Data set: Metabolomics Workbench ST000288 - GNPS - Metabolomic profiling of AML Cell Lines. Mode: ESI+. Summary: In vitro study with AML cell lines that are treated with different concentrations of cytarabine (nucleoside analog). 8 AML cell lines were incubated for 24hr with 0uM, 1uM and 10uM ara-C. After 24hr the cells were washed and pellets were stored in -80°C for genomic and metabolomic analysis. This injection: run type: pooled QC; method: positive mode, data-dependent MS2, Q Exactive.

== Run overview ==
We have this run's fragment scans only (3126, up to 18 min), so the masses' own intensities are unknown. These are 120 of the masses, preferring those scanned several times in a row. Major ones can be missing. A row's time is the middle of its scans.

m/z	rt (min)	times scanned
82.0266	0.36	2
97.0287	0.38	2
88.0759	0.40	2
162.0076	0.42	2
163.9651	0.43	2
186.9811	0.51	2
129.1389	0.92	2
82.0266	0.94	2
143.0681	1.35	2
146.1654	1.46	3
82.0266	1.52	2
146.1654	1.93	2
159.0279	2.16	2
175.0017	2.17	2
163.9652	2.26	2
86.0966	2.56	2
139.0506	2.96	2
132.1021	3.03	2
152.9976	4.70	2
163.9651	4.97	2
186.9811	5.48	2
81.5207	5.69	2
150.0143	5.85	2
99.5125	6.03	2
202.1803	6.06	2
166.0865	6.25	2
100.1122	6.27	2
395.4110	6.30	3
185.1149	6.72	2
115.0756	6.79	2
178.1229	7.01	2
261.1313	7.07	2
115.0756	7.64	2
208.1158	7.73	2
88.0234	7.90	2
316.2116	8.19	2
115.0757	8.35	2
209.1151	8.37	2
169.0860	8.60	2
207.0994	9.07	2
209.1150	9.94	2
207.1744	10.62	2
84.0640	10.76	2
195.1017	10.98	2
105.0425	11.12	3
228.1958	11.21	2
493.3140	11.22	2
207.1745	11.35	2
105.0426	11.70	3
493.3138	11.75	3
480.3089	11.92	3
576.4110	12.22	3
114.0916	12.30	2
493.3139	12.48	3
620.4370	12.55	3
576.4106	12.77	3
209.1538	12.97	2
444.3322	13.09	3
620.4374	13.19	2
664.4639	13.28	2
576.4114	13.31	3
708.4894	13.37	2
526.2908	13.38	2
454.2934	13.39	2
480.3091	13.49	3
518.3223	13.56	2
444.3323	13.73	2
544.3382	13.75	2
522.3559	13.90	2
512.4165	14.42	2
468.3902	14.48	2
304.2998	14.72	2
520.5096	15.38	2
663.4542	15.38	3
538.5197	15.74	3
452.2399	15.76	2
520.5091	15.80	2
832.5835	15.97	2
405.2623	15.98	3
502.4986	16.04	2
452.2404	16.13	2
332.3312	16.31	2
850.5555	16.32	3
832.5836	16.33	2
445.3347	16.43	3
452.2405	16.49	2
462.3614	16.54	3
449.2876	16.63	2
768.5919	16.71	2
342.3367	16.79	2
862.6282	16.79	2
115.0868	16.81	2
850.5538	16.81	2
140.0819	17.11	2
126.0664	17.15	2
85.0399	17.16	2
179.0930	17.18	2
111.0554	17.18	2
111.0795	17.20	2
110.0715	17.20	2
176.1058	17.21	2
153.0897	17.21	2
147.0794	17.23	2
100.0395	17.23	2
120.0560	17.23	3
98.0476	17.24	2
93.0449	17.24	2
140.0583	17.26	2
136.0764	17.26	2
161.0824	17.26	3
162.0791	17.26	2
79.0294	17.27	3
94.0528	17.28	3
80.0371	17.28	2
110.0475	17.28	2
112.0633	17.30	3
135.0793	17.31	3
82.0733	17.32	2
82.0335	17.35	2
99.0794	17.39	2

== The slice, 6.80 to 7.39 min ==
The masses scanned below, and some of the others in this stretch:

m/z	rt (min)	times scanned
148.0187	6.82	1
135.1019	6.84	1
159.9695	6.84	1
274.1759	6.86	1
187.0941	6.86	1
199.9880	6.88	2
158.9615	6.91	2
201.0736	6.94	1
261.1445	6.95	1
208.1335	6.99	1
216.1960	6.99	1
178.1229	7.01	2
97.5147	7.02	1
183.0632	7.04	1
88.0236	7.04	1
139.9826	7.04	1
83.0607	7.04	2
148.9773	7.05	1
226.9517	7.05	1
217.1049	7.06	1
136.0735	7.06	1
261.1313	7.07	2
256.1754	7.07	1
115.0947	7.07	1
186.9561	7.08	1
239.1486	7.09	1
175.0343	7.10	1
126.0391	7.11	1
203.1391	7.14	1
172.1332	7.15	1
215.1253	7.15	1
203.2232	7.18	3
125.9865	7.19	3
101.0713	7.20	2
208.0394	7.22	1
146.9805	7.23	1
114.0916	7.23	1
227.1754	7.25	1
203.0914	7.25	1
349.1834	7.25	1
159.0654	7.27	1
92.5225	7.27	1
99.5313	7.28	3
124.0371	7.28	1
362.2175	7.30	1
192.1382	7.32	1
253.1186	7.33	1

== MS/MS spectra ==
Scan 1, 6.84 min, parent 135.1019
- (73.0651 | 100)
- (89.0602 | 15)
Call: Likely 2-(2-Ethoxyethoxy)ethanol, CCOCCOCCO (C6H14O3, [M+H]+).
Fragment ions: 89.0602 C4H9O2+ (loss of C2H6O); 73.0651 C4H9O+ (piece *CCOCC)
Chance of each structure for C6H14O3 [M+H]+: 74% 2-(2-Ethoxyethoxy)ethanol, CCOCCOCCO; 26% not listed

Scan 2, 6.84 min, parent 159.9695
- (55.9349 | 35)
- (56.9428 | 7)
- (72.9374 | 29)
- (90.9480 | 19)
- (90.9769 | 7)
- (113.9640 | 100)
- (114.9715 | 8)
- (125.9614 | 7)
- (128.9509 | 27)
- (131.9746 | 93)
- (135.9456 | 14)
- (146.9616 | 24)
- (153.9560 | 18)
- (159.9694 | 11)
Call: Reads as inorganic or metal-containing ion.

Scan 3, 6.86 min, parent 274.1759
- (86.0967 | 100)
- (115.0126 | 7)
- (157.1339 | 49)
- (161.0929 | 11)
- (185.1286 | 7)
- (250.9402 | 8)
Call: Likely formula C12H23N3O4 ([M+H]+, ion C12H24N3O4+). Class: Polypeptides.
Fragment ions: 185.1286 C9H17N2O2+ (loss of C3H7NO2); 161.0929 C6H13N2O3+ (loss of C6H11NO); 157.1339 C8H17N2O+ (loss of C4H7NO3); 86.0967 C5H12N+ (loss of C7H12N2O4)
Chance of each structure for C12H23N3O4 [M+H]+: 13% Ile-Ala-Ala, CCC(C)C(N)C(=O)NC(C)C(=O)NC(C)C(=O)O; 7% Leu-Ala-Ala, CC(C)CC(N)C(=O)NC(C)C(=O)NC(C)C(=O)O; 5% Ala-Ile-Ala, CCC(C)C(NC(=O)C(C)N)C(=O)NC(C)C(=O)O; 3% Ala-Leu-Ala, CC(C)CC(NC(=O)C(C)N)C(=O)NC(C)C(=O)O; 72% not listed

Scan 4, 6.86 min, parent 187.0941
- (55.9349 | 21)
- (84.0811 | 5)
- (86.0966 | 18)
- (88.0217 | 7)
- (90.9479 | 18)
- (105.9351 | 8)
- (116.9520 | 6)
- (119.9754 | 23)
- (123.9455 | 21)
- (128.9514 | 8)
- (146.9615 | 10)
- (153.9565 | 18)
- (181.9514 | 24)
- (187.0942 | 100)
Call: Formula: undetermined. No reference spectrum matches.

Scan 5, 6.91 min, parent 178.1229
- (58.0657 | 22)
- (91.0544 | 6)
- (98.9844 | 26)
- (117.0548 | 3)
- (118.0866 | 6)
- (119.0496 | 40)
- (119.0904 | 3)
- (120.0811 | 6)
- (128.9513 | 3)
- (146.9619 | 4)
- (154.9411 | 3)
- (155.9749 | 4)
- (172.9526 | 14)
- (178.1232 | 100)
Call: Composition C11H16NO+; not identified further.
Fragment ions: 178.1232 C11H16NO+ precursor; 120.0811 C8H10N+ (loss of C3H6O); 119.0496 C8H7O+ (loss of C3H9N); 91.0544 C7H7+ (loss of C4H9NO); 58.0657 C3H8N+ (loss of C8H8O)
Chance of each structure for C11H16NO [M]+: 23% (2-formylphenyl)methyl-trimethylazanium, C[N+](C)(C)Cc1ccccc1C=O; 14% trimethyl(phenacyl)azanium, C[N+](C)(C)CC(=O)c1ccccc1; 11% (3-formylphenyl)methyl-trimethylazanium, C[N+](C)(C)Cc1cccc(C=O)c1; 5% (4-formylphenyl)methyl-trimethylazanium, C[N+](C)(C)Cc1ccc(C=O)cc1; 47% not listed

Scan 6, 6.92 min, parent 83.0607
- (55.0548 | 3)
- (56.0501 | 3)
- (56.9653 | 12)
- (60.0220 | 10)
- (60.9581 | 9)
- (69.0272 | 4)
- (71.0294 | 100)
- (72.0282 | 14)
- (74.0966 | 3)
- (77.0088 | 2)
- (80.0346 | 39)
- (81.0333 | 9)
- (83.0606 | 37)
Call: Likely formula C4H6N2 ([M+H]+, ion C4H7N2+). Some main peaks are unassigned, so the spectrum may be mixed.

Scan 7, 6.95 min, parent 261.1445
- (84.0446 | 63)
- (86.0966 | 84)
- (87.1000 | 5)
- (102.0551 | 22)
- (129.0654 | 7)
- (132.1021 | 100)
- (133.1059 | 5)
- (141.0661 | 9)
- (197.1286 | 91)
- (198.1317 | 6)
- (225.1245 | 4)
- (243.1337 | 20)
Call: Likely formula C11H20N2O5 ([M+H]+, ion C11H21N2O5+). Class: Carboxylic acids and derivatives.
Fragment ions: 243.1337 C11H19N2O4+ (loss of H2O); 197.1286 C10H17N2O2+ (loss of CH2O2 + H2O); 141.0661 C6H9N2O2+ (loss of C5H12O3); 132.1021 C6H14NO2+ (loss of C5H7NO3); 129.0654 C5H9N2O2+ (loss of C6H12O3); 102.0551 C4H8NO2+ (loss of C7H13NO3); 86.0966 C5H12N+ (loss of C6H9NO5); 84.0446 C4H6NO+ (loss of C7H15NO4)
Chance of each structure for C11H20N2O5 [M+H]+: 43% glutamylisoleucine, CCC(C)C(NC(=O)C(N)CCC(=O)O)C(=O)O; 3% Glu-Leu, CC(C)CC(NC(=O)C(N)CCC(=O)O)C(=O)O; 3% gamma-Glu-Ile, CCC(C)C(NC(=O)CCC(N)C(=O)O)C(=O)O; 51% not listed

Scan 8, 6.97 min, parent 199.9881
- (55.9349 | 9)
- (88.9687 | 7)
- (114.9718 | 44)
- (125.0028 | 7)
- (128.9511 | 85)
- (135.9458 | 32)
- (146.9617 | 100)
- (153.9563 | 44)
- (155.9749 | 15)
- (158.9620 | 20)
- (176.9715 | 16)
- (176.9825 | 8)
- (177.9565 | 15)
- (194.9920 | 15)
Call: Reads as inorganic or metal-containing ion.

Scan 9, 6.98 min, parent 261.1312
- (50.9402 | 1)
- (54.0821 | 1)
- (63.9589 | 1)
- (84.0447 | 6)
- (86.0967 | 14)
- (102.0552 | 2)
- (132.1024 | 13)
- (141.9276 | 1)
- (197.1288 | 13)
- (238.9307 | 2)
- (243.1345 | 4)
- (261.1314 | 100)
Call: Formula: undetermined. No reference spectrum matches.

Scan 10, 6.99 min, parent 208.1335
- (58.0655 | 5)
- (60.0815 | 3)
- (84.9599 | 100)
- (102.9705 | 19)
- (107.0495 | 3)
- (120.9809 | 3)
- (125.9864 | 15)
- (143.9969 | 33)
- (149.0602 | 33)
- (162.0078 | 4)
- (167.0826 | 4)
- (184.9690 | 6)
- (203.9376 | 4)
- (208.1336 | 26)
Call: Best ion formula, uncertain: C12H18NO2+. Some main peaks are unassigned, so the spectrum may be mixed.

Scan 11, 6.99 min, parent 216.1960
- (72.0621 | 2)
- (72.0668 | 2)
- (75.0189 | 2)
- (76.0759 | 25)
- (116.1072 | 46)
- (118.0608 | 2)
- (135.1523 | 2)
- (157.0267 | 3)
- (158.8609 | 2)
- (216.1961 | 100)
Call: Likely formula C12H25NO2 ([M+H]+, ion C12H26NO2+).
Fragment ions: 216.1961 C12H26NO2+ precursor; 116.1072 C6H14NO+ (loss of C6H12O); 76.0759 C3H10NO+ (loss of C9H16O)
Chance of each structure for C12H25NO2 [M+H]+: 46% 1-(2-hydroxypropyl)-2,2,6,6-tetramethylpiperidin-4-ol, CC(O)CN1C(C)(C)CC(O)CC1(C)C; 4% 1-(2-methoxyethyl)-2,2,6,6-tetramethylpiperidin-4-ol, COCCN1C(C)(C)CC(O)CC1(C)C; 4% 1-(3-hydroxypropyl)-2,2,6,6-tetramethylpiperidin-4-ol, CC1(C)CC(O)CC(C)(C)N1CCCO (in silico); 3% 2,2,6,6-tetramethyl-1-propan-2-yloxypiperidin-4-ol, CC(C)ON1C(C)(C)CC(O)CC1(C)C; 43% not listed

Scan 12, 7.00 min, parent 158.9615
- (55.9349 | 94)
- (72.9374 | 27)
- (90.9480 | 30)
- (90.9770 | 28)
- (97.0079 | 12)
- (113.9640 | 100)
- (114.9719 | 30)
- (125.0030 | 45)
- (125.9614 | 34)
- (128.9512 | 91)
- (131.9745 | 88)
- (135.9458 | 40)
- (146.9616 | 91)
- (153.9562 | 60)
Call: Reads as salt cluster ion.

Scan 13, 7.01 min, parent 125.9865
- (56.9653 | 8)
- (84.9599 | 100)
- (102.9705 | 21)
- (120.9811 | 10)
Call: Likely calcium adduct ion: CaC3H4NO2+.

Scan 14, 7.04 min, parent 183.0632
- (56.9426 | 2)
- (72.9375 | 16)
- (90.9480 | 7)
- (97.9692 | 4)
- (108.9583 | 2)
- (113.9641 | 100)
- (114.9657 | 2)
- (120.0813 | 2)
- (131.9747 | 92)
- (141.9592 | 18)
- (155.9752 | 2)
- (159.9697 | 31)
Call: Best ion formula, uncertain: C7H12NaO4+. Some main peaks are unassigned, so the spectrum may be mixed.

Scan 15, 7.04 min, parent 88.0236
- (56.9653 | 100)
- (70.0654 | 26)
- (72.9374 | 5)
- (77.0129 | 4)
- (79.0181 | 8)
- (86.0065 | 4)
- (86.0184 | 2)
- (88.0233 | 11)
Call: Formula: undetermined. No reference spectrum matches.

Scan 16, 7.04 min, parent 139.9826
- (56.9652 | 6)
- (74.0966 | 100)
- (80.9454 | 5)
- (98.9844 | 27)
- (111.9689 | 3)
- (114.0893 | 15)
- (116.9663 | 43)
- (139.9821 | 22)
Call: Reads as inorganic or metal-containing ion.

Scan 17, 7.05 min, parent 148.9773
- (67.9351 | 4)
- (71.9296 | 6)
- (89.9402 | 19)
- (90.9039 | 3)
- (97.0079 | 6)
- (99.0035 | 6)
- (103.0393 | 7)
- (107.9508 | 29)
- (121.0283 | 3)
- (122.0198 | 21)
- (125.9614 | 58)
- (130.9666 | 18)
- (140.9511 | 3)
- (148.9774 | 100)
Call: Reads as inorganic or metal-containing ion.

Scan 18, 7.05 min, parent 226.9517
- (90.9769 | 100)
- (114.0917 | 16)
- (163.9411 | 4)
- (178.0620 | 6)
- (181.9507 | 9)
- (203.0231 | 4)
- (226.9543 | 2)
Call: Reads as salt cluster ion.

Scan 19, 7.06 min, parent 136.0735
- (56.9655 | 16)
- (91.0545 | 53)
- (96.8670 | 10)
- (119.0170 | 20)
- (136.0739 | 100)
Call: Best ion formula, uncertain: C6H11NNaO+. Another ion of the same compound would help confirm this.

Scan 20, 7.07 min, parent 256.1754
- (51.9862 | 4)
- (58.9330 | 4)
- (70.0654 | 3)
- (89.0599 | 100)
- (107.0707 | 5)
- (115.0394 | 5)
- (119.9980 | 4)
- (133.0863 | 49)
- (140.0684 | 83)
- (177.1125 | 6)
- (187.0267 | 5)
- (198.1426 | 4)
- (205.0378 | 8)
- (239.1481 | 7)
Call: Likely pentaethylene glycol, OCCOCCOCCOCCOCCO (C10H22O6, [M+NH4]+). Class: Organooxygen compounds.
Fragment ions: 177.1125 C8H17O4+ (piece *CCOCCOCCOCCO); 133.0863 C6H13O3+ (piece *CCOCCOCCO); 115.0394 C5H7O3+; 107.0707 C4H11O3+ (piece *OCCOCCO); 89.0599 C4H9O2+ (piece *CCOCCO)
Chance of each structure for C10H22O6 [M+NH4]+: 78% pentaethylene glycol, OCCOCCOCCOCCOCCO; 22% not listed

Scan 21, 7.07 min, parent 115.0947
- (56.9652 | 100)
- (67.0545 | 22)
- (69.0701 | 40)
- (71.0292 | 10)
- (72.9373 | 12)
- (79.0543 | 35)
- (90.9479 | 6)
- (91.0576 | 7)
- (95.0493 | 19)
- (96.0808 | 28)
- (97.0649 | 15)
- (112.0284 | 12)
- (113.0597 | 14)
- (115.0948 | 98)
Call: Composition C6H12NO+; not identified further. The selected precursor is its M+1 isotope peak.

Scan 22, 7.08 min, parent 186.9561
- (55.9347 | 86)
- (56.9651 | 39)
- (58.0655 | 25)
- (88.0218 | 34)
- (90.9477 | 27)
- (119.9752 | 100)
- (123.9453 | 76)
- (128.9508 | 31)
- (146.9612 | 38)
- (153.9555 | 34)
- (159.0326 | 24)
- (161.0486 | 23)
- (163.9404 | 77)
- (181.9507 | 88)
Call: Reads as inorganic or metal-containing ion.

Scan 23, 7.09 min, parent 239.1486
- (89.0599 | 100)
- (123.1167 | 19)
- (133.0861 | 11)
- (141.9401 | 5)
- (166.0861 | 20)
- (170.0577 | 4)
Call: Appears at about the same time as scan 20, and the two masses fit one molecule, C10H22O6, as [M+NH4]+ there and [M+H]+ here. Likely pentaethylene glycol, OCCOCCOCCOCCOCCO (C10H22O6, [M+H]+).
Fragment ions: 133.0861 C6H13O3+ (piece *CCOCCOCCO); 123.1167 C9H15+; 89.0599 C4H9O2+ (piece *CCOCCO)
Chance of each structure for C10H22O6 [M+H]+: 71% pentaethylene glycol, OCCOCCOCCOCCOCCO; 29% not listed

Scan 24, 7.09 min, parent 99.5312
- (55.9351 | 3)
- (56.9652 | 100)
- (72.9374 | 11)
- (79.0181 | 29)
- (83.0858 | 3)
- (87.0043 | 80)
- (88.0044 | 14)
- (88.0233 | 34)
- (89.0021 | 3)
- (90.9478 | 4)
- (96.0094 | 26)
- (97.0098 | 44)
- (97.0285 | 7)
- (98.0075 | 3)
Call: Formula: undetermined. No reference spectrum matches.

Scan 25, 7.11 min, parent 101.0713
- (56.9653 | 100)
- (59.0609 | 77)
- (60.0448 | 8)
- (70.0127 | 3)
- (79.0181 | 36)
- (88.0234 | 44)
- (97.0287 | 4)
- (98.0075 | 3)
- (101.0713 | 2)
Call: Best ion formula, uncertain: C4H9N2O+. The call may need more than this one scan. Some main peaks are unassigned, so the spectrum may be mixed.

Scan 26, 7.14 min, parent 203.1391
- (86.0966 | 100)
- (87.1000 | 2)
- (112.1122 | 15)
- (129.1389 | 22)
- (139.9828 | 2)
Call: Composition C9H19N2O3+; not identified further. Class: Carboxylic acids and derivatives.
Fragment ions: 129.1389 C7H17N2+ (loss of C2H2O3); 112.1122 C7H14N+ (loss of C2H5NO3); 86.0966 C5H12N+ (loss of C4H7NO3)

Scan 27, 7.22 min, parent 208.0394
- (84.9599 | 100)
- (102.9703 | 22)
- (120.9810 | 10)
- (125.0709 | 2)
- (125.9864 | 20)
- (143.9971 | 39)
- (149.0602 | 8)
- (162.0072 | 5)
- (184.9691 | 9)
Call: Likely calcium adduct ion: CaC7H10N3O2+.

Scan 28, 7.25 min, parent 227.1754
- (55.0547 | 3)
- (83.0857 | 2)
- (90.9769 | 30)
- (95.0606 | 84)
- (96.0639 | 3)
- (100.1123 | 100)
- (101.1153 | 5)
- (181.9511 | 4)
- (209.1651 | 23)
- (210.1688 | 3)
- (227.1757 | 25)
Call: [M+H]+ of C12H22N2O2; best candidate, uncertain: 1,8-diazacyclotetradecane-2,7-dione, O=C1CCCCC(=O)NCCCCCCN1.
Fragment ions: 227.1757 C12H23N2O2+ precursor; 209.1651 C12H21N2O+ (loss of H2O); 100.1123 C6H14N+ (loss of C6H9NO2); 95.0606 C5H7N2+ (loss of C7H16O2)
Chance of each structure for C12H22N2O2 [M+H]+: 60% 1,8-diazacyclotetradecane-2,7-dione, O=C1CCCCC(=O)NCCCCCCN1; 40% not listed

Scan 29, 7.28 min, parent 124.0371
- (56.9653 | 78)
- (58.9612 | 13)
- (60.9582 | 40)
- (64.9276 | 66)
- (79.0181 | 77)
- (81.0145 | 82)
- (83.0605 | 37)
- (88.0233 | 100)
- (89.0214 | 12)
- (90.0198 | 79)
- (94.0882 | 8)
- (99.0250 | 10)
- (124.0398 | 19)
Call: Formula: undetermined. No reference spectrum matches.

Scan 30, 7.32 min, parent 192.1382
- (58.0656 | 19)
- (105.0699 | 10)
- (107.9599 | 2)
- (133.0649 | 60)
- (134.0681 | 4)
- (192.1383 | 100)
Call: Composition C12H18NO+; not identified further.
Fragment ions: 192.1383 C12H18NO+ precursor; 133.0649 C9H9O+ (loss of C3H9N); 105.0699 C8H9+ (loss of C4H9NO); 58.0656 C3H8N+ (loss of C9H10O)

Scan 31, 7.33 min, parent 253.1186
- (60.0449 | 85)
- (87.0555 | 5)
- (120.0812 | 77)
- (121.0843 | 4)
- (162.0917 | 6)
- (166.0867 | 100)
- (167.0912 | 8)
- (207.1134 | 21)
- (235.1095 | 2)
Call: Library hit: Ser-phe; C12H16N2O4; [M+H]+; NC(CO)C(=O)NC(Cc1ccccc1)C(=O)O. Isomers are not excluded. (Carboxylic acids and derivatives).
Fragment ions: 207.1134 C11H15N2O2+ (loss of CH2O2); 166.0867 C9H12NO2+ (piece *NC(Cc1ccccc1)C(=O)O); 162.0917 C10H12NO+ (loss of C2H5NO3); 120.0812 C8H10N+ phenylalanine immonium; 87.0555 C3H7N2O+ (loss of C9H10O3); 60.0449 C2H6NO+ (loss of C10H11NO3)

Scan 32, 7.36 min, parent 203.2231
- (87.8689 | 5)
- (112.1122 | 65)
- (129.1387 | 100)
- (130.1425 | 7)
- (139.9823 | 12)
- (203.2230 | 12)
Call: Likely formula C10H26N4 ([M+H]+, ion C10H27N4+).
Fragment ions: 203.2230 C10H27N4+ precursor; 129.1387 C7H17N2+ (loss of C3H10N2)

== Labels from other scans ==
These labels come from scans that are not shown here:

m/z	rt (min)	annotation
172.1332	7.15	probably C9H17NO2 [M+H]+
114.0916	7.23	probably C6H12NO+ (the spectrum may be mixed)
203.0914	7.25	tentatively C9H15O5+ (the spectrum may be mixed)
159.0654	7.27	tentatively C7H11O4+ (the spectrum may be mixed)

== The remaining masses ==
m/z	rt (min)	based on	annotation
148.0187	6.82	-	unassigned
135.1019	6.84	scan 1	likely 2-(2-Ethoxyethoxy)ethanol, C6H14O3 [M+H]+, usually a lab contaminant
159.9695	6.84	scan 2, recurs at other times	probably an inorganic or metal-containing ion (perhaps background, or a peak's tail)
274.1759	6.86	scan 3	probably C12H23N3O4 [M+H]+
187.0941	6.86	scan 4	unassigned
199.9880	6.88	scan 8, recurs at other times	probably an inorganic or metal-containing ion (perhaps background, or a peak's tail)
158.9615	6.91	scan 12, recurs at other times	probably a salt cluster ion (perhaps background, or a peak's tail)
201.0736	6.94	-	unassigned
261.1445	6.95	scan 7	probably C11H20N2O5 [M+H]+
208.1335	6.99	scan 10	tentatively C12H18NO2+ (the spectrum may be mixed)
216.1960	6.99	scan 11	probably C12H25NO2 [M+H]+
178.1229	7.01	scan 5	C11H16NO+
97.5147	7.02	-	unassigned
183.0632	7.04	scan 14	tentatively C7H12NaO4+ (the spectrum may be mixed)
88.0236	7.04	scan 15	unassigned
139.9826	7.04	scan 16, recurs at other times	probably an inorganic or metal-containing ion (perhaps background, or a peak's tail)
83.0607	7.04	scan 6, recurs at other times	probably C4H6N2 [M+H]+ (the spectrum may be mixed) (perhaps background, or a peak's tail)
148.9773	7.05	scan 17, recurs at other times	probably an inorganic or metal-containing ion (perhaps background, or a peak's tail)
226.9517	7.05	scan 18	probably a salt cluster ion
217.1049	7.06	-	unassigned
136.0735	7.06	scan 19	tentatively C6H11NNaO+
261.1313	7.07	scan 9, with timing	probably [M+Na]+ of the molecule that gives 239.1486 (likely pentaethylene glycol), usually a lab contaminant
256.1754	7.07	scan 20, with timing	probably [M+NH4]+ of the molecule that gives 239.1486 (likely pentaethylene glycol), usually a lab contaminant
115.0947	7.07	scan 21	perhaps an isotope peak of C6H12NO+
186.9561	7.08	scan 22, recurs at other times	probably an inorganic or metal-containing ion (perhaps background, or a peak's tail)
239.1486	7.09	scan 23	likely pentaethylene glycol, C10H22O6 [M+H]+, usually a lab contaminant
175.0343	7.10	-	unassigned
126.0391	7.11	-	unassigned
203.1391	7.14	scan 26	C9H19N2O3+
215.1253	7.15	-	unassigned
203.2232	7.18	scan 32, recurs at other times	probably C10H26N4 [M+H]+ (perhaps background, or a peak's tail)
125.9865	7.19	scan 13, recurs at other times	probably a calcium adduct ion (perhaps background, or a peak's tail)
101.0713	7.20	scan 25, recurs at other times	tentatively C4H9N2O+ (the spectrum may be mixed) (perhaps background, or a peak's tail)
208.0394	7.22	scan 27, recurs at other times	probably a calcium adduct ion (perhaps background, or a peak's tail)
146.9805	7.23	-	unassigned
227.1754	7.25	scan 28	tentatively 1,8-diazacyclotetradecane-2,7-dione, C12H22N2O2 [M+H]+, usually a lab contaminant
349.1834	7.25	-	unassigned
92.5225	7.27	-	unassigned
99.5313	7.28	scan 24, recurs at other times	unassigned (perhaps background, or a peak's tail)
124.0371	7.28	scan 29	unassigned
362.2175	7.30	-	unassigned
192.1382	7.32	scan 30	C12H18NO+
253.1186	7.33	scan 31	putatively Ser-phe, C12H16N2O4 [M+H]+

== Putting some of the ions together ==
- At 7.09 min, 3 masses probably come from one molecule, likely pentaethylene glycol (C10H22O6), usually a lab contaminant: 239.1486 [M+H]+, 261.1313 [M+Na]+ and 256.1754 [M+NH4]+.